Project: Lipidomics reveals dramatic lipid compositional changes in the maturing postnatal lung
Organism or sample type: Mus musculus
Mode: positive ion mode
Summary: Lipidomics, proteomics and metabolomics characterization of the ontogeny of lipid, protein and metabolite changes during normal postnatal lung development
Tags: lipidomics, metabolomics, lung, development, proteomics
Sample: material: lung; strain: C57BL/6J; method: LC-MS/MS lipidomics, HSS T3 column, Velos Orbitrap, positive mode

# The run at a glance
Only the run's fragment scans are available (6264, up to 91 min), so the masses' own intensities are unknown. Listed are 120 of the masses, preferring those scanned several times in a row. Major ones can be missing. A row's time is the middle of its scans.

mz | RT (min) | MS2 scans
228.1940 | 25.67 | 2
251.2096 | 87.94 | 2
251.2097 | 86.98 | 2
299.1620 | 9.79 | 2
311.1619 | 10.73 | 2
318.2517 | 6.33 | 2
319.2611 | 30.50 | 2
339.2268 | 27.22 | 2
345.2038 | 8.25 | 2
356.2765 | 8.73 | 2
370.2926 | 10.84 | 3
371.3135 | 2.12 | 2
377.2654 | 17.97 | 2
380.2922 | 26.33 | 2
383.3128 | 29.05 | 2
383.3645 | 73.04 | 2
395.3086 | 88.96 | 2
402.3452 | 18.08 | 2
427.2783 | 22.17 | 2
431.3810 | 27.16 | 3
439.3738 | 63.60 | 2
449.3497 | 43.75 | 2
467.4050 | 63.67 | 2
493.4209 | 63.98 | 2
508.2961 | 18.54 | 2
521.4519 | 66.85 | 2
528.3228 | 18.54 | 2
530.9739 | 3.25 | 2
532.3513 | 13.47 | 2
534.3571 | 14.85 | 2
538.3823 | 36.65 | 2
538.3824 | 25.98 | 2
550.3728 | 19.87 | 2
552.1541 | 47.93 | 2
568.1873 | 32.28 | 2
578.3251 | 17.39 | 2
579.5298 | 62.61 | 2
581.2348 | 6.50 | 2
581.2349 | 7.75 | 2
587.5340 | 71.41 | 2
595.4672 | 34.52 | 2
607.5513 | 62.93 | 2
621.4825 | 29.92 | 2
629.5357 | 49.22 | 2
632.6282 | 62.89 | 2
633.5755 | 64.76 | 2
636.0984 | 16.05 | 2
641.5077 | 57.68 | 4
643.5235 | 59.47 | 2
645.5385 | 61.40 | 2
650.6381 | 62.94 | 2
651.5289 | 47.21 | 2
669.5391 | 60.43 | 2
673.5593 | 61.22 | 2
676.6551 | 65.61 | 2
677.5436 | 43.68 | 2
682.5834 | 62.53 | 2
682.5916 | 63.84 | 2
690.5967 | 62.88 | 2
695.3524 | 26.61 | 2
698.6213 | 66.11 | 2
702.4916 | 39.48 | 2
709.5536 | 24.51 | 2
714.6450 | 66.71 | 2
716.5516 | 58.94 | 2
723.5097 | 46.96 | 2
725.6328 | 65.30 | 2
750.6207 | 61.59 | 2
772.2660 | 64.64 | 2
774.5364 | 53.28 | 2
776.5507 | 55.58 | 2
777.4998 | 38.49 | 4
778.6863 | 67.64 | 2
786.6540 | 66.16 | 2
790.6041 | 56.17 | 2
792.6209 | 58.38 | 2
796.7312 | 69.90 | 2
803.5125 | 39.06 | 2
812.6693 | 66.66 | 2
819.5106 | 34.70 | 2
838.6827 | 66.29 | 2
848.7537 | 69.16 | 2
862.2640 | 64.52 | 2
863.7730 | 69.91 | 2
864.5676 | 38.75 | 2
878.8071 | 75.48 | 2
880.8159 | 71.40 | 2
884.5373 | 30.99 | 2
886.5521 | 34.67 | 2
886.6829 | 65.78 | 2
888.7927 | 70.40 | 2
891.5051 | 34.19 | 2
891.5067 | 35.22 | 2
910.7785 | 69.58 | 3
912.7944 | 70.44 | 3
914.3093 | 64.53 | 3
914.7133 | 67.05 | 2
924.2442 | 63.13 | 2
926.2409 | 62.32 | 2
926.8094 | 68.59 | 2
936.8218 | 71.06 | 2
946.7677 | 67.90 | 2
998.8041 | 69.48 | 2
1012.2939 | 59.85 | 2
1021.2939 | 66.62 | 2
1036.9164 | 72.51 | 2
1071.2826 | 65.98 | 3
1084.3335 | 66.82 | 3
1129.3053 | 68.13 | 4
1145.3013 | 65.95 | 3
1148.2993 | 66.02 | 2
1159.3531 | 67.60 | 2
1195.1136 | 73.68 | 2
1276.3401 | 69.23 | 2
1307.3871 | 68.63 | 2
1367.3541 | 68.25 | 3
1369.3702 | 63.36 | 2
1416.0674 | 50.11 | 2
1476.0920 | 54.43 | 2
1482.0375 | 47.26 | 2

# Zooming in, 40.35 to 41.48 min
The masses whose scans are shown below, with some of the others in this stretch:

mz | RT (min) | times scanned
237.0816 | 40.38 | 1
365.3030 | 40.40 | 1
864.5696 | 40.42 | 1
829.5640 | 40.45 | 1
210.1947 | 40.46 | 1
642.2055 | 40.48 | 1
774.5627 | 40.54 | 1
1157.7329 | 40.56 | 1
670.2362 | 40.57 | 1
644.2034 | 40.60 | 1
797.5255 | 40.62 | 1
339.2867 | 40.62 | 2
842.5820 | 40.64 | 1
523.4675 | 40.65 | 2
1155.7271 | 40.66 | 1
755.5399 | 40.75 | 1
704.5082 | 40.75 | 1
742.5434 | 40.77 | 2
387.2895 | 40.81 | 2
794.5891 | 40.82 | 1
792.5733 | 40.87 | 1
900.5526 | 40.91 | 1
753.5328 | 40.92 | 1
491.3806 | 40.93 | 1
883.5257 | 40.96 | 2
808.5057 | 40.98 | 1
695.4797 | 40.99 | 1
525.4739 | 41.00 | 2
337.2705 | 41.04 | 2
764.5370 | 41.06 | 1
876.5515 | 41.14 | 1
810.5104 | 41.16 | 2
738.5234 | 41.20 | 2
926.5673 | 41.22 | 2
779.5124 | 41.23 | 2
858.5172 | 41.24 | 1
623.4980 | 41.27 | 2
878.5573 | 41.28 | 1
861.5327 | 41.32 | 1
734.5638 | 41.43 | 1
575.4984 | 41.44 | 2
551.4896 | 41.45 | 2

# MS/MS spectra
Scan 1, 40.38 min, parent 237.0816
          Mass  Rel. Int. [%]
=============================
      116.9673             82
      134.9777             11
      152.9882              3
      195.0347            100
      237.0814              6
Reads as inorganic or metal-containing ion. Confidence 0.93.

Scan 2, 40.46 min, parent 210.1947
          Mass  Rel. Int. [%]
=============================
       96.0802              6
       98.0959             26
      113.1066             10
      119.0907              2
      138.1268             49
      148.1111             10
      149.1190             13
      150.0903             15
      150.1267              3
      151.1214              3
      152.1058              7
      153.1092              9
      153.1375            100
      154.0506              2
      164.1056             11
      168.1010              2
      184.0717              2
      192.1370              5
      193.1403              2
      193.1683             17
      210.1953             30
Likely formula C12H23N3 ([M+H]+, ion C12H24N3+). Confidence 0.85.
Fragment ions: 210.1953 = C12H24N3+ precursor; 193.1683 = C12H21N2+ (loss of NH3); 153.1375 = C9H17N2+ (loss of C3H7N); 149.1190 = C10H15N+•; 138.1268 = C9H16N+ (loss of C3H8N2); 113.1066 = C6H13N2+ (loss of C6H11N); 98.0959 = C6H12N+ (loss of C6H12N2); 96.0802 = C6H10N+ (loss of C6H14N2)

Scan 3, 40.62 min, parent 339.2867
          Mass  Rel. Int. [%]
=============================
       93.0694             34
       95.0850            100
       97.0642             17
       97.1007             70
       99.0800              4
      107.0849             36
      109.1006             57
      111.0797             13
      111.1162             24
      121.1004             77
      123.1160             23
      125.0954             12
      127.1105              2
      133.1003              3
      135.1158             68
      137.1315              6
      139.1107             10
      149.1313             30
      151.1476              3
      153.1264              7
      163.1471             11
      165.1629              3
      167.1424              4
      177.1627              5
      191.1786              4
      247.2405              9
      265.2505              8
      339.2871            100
The ion is C21H39O3+. Confidence 1.00.
Fragment ions: 339.2871 = C21H39O3+ precursor; 265.2505 = C18H33O+ (loss of C3H6O2); 247.2405 = C18H31+ (loss of C3H8O3); 191.1786 = C14H23+ (loss of C7H16O3); 177.1627 = C13H21+ (loss of C8H18O3); 163.1471 = C12H19+ (loss of C9H20O3); 153.1264 = C10H17O+ (loss of C11H22O2); 149.1313 = C11H17+ (loss of C10H22O3); 139.1107 = C9H15O+; 137.1315 = C10H17+; 135.1158 = C10H15+; 125.0954 = C8H13O+; 123.1160 = C9H15+; 121.1004 = C9H13+; 111.1162 = C8H15+; 111.0797 = C7H11O+; 109.1006 = C8H13+; 107.0849 = C8H11+; 97.1007 = C7H13+; 97.0642 = C6H9O+; 95.0850 = C7H11+; 93.0694 = C7H9+

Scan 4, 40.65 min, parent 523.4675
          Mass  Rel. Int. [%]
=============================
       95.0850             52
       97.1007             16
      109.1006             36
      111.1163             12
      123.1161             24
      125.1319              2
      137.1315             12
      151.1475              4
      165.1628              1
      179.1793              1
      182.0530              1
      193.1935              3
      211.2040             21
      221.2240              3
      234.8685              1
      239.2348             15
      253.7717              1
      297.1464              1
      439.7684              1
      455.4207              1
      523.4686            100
The ion is C33H63O4+. Confidence 0.96.
Fragment ions: 523.4686 = C33H63O4+ precursor; 239.2348 = C16H31O+; 221.2240 = C16H29+; 211.2040 = C14H27O+; 193.1935 = C14H25+; 151.1475 = C11H19+; 137.1315 = C10H17+; 125.1319 = C9H17+; 123.1161 = C9H15+; 111.1163 = C8H15+; 109.1006 = C8H13+; 97.1007 = C7H13+; 95.0850 = C7H11+

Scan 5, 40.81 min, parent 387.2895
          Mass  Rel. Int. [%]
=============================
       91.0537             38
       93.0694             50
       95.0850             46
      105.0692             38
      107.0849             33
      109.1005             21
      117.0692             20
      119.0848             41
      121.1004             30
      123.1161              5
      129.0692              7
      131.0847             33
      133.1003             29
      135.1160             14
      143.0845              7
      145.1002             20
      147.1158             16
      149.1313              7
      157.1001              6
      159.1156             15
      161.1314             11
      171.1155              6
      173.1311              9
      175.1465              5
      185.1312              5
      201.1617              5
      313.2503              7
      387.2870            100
Ranked ion formulas (unconfirmed): C22H43O3S+ 0.52. Under C22H43O3S+: assigned product ions: 201.1617 C15H21+, 185.1312 C14H17+, 175.1465 C13H19+, 173.1311 C13H17+, 171.1155 C13H15+, 161.1314 C12H17+, 159.1156 C12H15+, 157.1001 C12H13+, 149.1313 C11H17+, 147.1158 C11H15+, 145.1002 C11H13+, 143.0845 C11H11+, 135.1160 C10H15+, 133.1003 C10H13+, 131.0847 C10H11+, 129.0692 C10H9+, 123.1161 C9H15+, 121.1004 C9H13+, 119.0848 C9H11+, 117.0692 C9H9+, 109.1005 C8H13+, 107.0849 C8H11+, 105.0692 C8H9+, 95.0850 C7H11+, 93.0694 C7H9+, 91.0537 C7H7+. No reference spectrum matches.

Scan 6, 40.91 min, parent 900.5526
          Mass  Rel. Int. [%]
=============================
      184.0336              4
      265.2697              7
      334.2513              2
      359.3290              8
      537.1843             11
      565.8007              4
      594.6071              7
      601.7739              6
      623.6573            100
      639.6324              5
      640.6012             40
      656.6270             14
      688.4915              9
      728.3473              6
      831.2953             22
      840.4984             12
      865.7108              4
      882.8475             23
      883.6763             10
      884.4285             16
Tentative composition C47H83NO13P+. This ion alone may not settle the call. Much of the strong signal is not assigned to this ion.

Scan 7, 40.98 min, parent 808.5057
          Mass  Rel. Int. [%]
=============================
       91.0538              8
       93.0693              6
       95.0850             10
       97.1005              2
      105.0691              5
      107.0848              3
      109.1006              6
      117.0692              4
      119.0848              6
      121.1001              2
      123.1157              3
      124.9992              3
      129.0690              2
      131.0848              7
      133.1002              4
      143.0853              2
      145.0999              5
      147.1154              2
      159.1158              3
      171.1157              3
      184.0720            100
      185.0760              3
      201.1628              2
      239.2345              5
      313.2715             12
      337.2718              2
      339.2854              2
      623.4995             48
Level 3: PS 38:6 | C44H74NO10P | [M+H]+.
Fragment ions: 313.2715 = C19H37O3+; 239.2345 = C16H31O+; 145.0999 = C11H13+; 133.1002 = C10H13+; 131.0848 = C10H11+; 119.0848 = C9H11+; 109.1006 = C8H13+; 105.0691 = C8H9+; 95.0850 = C7H11+; 93.0693 = C7H9+; 91.0538 = C7H7+

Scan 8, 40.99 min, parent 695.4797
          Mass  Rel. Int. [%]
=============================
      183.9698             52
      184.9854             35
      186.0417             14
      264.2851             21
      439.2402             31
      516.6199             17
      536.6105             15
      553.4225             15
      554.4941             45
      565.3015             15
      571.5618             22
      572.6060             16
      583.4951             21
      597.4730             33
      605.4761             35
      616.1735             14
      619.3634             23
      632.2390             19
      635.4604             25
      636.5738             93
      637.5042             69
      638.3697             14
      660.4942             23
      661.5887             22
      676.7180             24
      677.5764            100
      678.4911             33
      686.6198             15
Neutral losses: C2H4O2 to 635.4604. Formula: undetermined. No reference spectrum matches.

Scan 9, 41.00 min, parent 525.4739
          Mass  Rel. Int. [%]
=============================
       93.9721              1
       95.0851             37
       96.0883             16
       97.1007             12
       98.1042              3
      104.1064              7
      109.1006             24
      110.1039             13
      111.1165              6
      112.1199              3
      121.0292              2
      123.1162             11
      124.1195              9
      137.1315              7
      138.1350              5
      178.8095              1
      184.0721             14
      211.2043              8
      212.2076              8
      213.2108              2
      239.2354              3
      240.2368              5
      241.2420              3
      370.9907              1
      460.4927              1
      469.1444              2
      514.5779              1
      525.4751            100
By mass alone: 137.1315 C10H17+, 123.1162 C9H15+, 111.1165 C8H15+, 109.1006 C8H13+, 104.1064 C5H14NO+, 97.1007 C7H13+, 95.0851 C7H11+. Often a marker: 104.1064 (choline); isomers are possible. Formula: undetermined. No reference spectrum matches.

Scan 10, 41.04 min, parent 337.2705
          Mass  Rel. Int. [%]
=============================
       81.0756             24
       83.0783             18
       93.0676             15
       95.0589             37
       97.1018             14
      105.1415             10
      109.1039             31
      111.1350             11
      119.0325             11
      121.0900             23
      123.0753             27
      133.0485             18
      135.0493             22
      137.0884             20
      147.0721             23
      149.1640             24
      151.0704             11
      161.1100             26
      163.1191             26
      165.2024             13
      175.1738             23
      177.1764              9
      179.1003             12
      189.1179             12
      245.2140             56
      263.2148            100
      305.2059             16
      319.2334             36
The ion is C21H37O3+. A better scan would help confirm this. Much of the strong signal is not assigned to this ion.

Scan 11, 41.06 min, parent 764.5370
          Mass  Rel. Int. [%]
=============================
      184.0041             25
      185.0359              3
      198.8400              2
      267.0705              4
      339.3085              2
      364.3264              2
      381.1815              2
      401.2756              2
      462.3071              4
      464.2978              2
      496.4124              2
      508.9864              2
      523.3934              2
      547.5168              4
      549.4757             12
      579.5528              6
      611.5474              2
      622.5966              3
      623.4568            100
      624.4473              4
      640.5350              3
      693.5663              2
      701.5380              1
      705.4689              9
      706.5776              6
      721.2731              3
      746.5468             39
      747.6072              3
Tentative composition C40H79NO10P+. This ion alone may not settle the call.

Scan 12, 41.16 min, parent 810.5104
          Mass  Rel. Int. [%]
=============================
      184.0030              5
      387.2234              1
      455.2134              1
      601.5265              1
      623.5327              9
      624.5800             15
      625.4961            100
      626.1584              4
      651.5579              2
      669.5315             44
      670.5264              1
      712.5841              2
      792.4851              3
A weak lead: PS 38:6, C44H74NO10P, [M+H]+. What was isolated is the M+2 isotope of that ion. Confidence 0.55.

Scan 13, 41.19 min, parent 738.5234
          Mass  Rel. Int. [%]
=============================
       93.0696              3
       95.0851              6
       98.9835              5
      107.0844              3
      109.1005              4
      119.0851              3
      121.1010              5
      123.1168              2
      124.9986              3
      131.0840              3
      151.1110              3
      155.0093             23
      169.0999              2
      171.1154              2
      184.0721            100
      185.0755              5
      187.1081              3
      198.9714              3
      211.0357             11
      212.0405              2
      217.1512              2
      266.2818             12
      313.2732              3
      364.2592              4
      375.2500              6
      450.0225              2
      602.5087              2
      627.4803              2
Tentative composition C38H77NO10P+. A better scan would help confirm this. Confidence 0.70.
Fragment ions: 375.2500 = C23H35O4+; 364.2592 = C18H39NO4P+; 266.2818 = C18H36N+; 211.0357 = C6H12O6P+; 184.0721 = C5H15NO4P+; 155.0093 = C3H8O5P+; 121.1010 = C9H13+; 109.1005 = C8H13+; 98.9835 = H4O4P+; 95.0851 = C7H11+

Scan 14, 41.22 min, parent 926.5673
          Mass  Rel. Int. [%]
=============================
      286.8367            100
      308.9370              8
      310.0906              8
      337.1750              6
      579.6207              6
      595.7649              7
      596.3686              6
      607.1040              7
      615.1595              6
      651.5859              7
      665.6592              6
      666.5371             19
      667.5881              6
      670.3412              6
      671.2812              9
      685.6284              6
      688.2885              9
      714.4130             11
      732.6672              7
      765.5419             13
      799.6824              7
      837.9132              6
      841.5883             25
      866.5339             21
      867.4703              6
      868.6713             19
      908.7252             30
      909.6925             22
Tentative composition C49H85NO13P+. Much of the strong signal is not assigned to this ion.

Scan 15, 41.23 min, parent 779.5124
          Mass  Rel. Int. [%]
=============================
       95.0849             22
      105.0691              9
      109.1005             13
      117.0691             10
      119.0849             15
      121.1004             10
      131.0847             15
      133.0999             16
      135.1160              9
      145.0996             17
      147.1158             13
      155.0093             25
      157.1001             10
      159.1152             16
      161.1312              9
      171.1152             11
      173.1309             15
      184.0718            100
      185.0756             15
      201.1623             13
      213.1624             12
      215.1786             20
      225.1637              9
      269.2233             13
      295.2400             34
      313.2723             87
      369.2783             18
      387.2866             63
By mass alone: 173.1309 C13H17+, 171.1152 C13H15+, 161.1312 C12H17+, 159.1152 C12H15+, 157.1001 C12H13+, 147.1158 C11H15+, 145.0996 C11H13+, 135.1160 C10H15+, 133.0999 C10H13+, 131.0847 C10H11+, 121.1004 C9H13+, 119.0849 C9H11+, 117.0691 C9H9+, 109.1005 C8H13+, 105.0691 C8H9+, 95.0849 C7H11+. Formula: undetermined. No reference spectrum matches.

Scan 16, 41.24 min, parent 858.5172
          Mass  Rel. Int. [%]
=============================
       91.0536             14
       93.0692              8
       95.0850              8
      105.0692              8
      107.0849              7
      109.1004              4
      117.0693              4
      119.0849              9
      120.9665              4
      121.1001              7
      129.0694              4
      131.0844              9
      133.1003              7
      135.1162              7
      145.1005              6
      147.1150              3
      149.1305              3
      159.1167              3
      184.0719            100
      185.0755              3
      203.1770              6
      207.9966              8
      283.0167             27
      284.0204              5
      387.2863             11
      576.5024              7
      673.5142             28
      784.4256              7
Likely formula C48H76NO10P ([M+H]+, ion C48H77NO10P+). Confidence 0.84.
Fragment ions: 387.2863 = C25H39O3+; 184.0719 = C5H15NO4P+; 145.1005 = C11H13+; 135.1162 = C10H15+; 133.1003 = C10H13+; 131.0844 = C10H11+; 121.1001 = C9H13+; 119.0849 = C9H11+; 117.0693 = C9H9+; 109.1004 = C8H13+; 107.0849 = C8H11+; 105.0692 = C8H9+; 95.0850 = C7H11+; 93.0692 = C7H9+; 91.0536 = C7H7+

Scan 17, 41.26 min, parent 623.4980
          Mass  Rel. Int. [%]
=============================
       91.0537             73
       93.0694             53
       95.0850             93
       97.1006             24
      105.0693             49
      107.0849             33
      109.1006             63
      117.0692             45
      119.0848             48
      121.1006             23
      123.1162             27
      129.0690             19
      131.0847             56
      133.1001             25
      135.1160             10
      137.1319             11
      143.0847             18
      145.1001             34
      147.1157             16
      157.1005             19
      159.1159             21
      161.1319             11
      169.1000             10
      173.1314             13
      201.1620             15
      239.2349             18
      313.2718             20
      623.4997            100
Likely formula C41H68O5 ([M+H-H2O]+, ion C41H67O4+). Confidence 0.96. Class: Glycerolipids.
Fragment ions: 623.4997 = C41H67O4+ precursor; 313.2718 = C19H37O3+; 239.2349 = C16H31O+; 201.1620 = C15H21+; 173.1314 = C13H17+; 169.1000 = C13H13+; 161.1319 = C12H17+; 159.1159 = C12H15+; 157.1005 = C12H13+; 147.1157 = C11H15+; 145.1001 = C11H13+; 143.0847 = C11H11+; 137.1319 = C10H17+; 135.1160 = C10H15+; 133.1001 = C10H13+; 131.0847 = C10H11+; 129.0690 = C10H9+; 123.1162 = C9H15+; 121.1006 = C9H13+; 119.0848 = C9H11+; 117.0692 = C9H9+; 109.1006 = C8H13+; 107.0849 = C8H11+; 105.0693 = C8H9+; 97.1006 = C7H13+; 95.0850 = C7H11+; 93.0694 = C7H9+; 91.0537 = C7H7+

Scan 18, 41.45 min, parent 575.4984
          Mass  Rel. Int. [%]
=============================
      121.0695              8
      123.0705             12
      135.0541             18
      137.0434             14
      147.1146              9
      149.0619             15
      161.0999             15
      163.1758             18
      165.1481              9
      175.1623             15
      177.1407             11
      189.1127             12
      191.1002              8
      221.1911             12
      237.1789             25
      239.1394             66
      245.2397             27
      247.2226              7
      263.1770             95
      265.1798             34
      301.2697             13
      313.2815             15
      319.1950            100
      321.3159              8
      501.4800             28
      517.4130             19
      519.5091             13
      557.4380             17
The ion is C37H67O4+. A better scan would help confirm this.

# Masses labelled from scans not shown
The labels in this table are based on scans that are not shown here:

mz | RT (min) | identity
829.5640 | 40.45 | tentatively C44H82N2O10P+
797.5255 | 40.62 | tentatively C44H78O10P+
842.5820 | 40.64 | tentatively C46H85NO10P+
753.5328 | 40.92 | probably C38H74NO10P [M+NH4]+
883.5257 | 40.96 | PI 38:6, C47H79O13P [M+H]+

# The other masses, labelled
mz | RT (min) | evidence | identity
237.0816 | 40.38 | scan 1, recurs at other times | probably an inorganic or metal-containing ion (perhaps background, or a peak's tail)
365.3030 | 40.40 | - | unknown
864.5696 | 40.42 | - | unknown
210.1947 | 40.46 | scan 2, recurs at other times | probably C12H23N3 [M+H]+ (perhaps background, or a peak's tail)
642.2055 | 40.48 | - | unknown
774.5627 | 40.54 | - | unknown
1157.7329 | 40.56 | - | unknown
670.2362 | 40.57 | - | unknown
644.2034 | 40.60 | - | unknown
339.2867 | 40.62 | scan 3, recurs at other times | C21H39O3+ (perhaps background, or a peak's tail)
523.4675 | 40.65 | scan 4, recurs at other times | C33H63O4+ (perhaps background, or a peak's tail)
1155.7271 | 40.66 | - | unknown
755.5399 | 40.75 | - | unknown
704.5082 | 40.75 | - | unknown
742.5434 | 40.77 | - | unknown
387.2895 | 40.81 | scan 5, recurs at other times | unknown (perhaps background, or a peak's tail)
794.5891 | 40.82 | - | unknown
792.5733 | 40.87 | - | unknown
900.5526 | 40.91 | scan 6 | tentatively C47H83NO13P+ (the spectrum may be mixed)
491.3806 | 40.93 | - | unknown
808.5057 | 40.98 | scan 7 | PS 38:6, C44H74NO10P [M+H]+
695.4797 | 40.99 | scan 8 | unknown
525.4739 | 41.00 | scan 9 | unknown
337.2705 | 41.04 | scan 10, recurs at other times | probably C21H37O3+ (the spectrum may be mixed) (perhaps background, or a peak's tail)
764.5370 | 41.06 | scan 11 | tentatively C40H79NO10P+
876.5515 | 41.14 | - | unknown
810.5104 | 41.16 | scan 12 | perhaps an isotope peak of C44H75NO10P+
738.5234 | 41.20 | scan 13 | tentatively C38H77NO10P+
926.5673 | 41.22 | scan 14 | tentatively C49H85NO13P+ (the spectrum may be mixed)
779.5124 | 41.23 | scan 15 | unknown
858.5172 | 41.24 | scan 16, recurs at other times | probably C48H76NO10P [M+H]+ (perhaps background, or a peak's tail)
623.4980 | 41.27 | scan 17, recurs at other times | probably C41H68O5 [M+H-H2O]+ (perhaps background, or a peak's tail)
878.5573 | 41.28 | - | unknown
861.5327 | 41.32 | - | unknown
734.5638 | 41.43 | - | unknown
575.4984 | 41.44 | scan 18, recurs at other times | probably C37H67O4+ (perhaps background, or a peak's tail)
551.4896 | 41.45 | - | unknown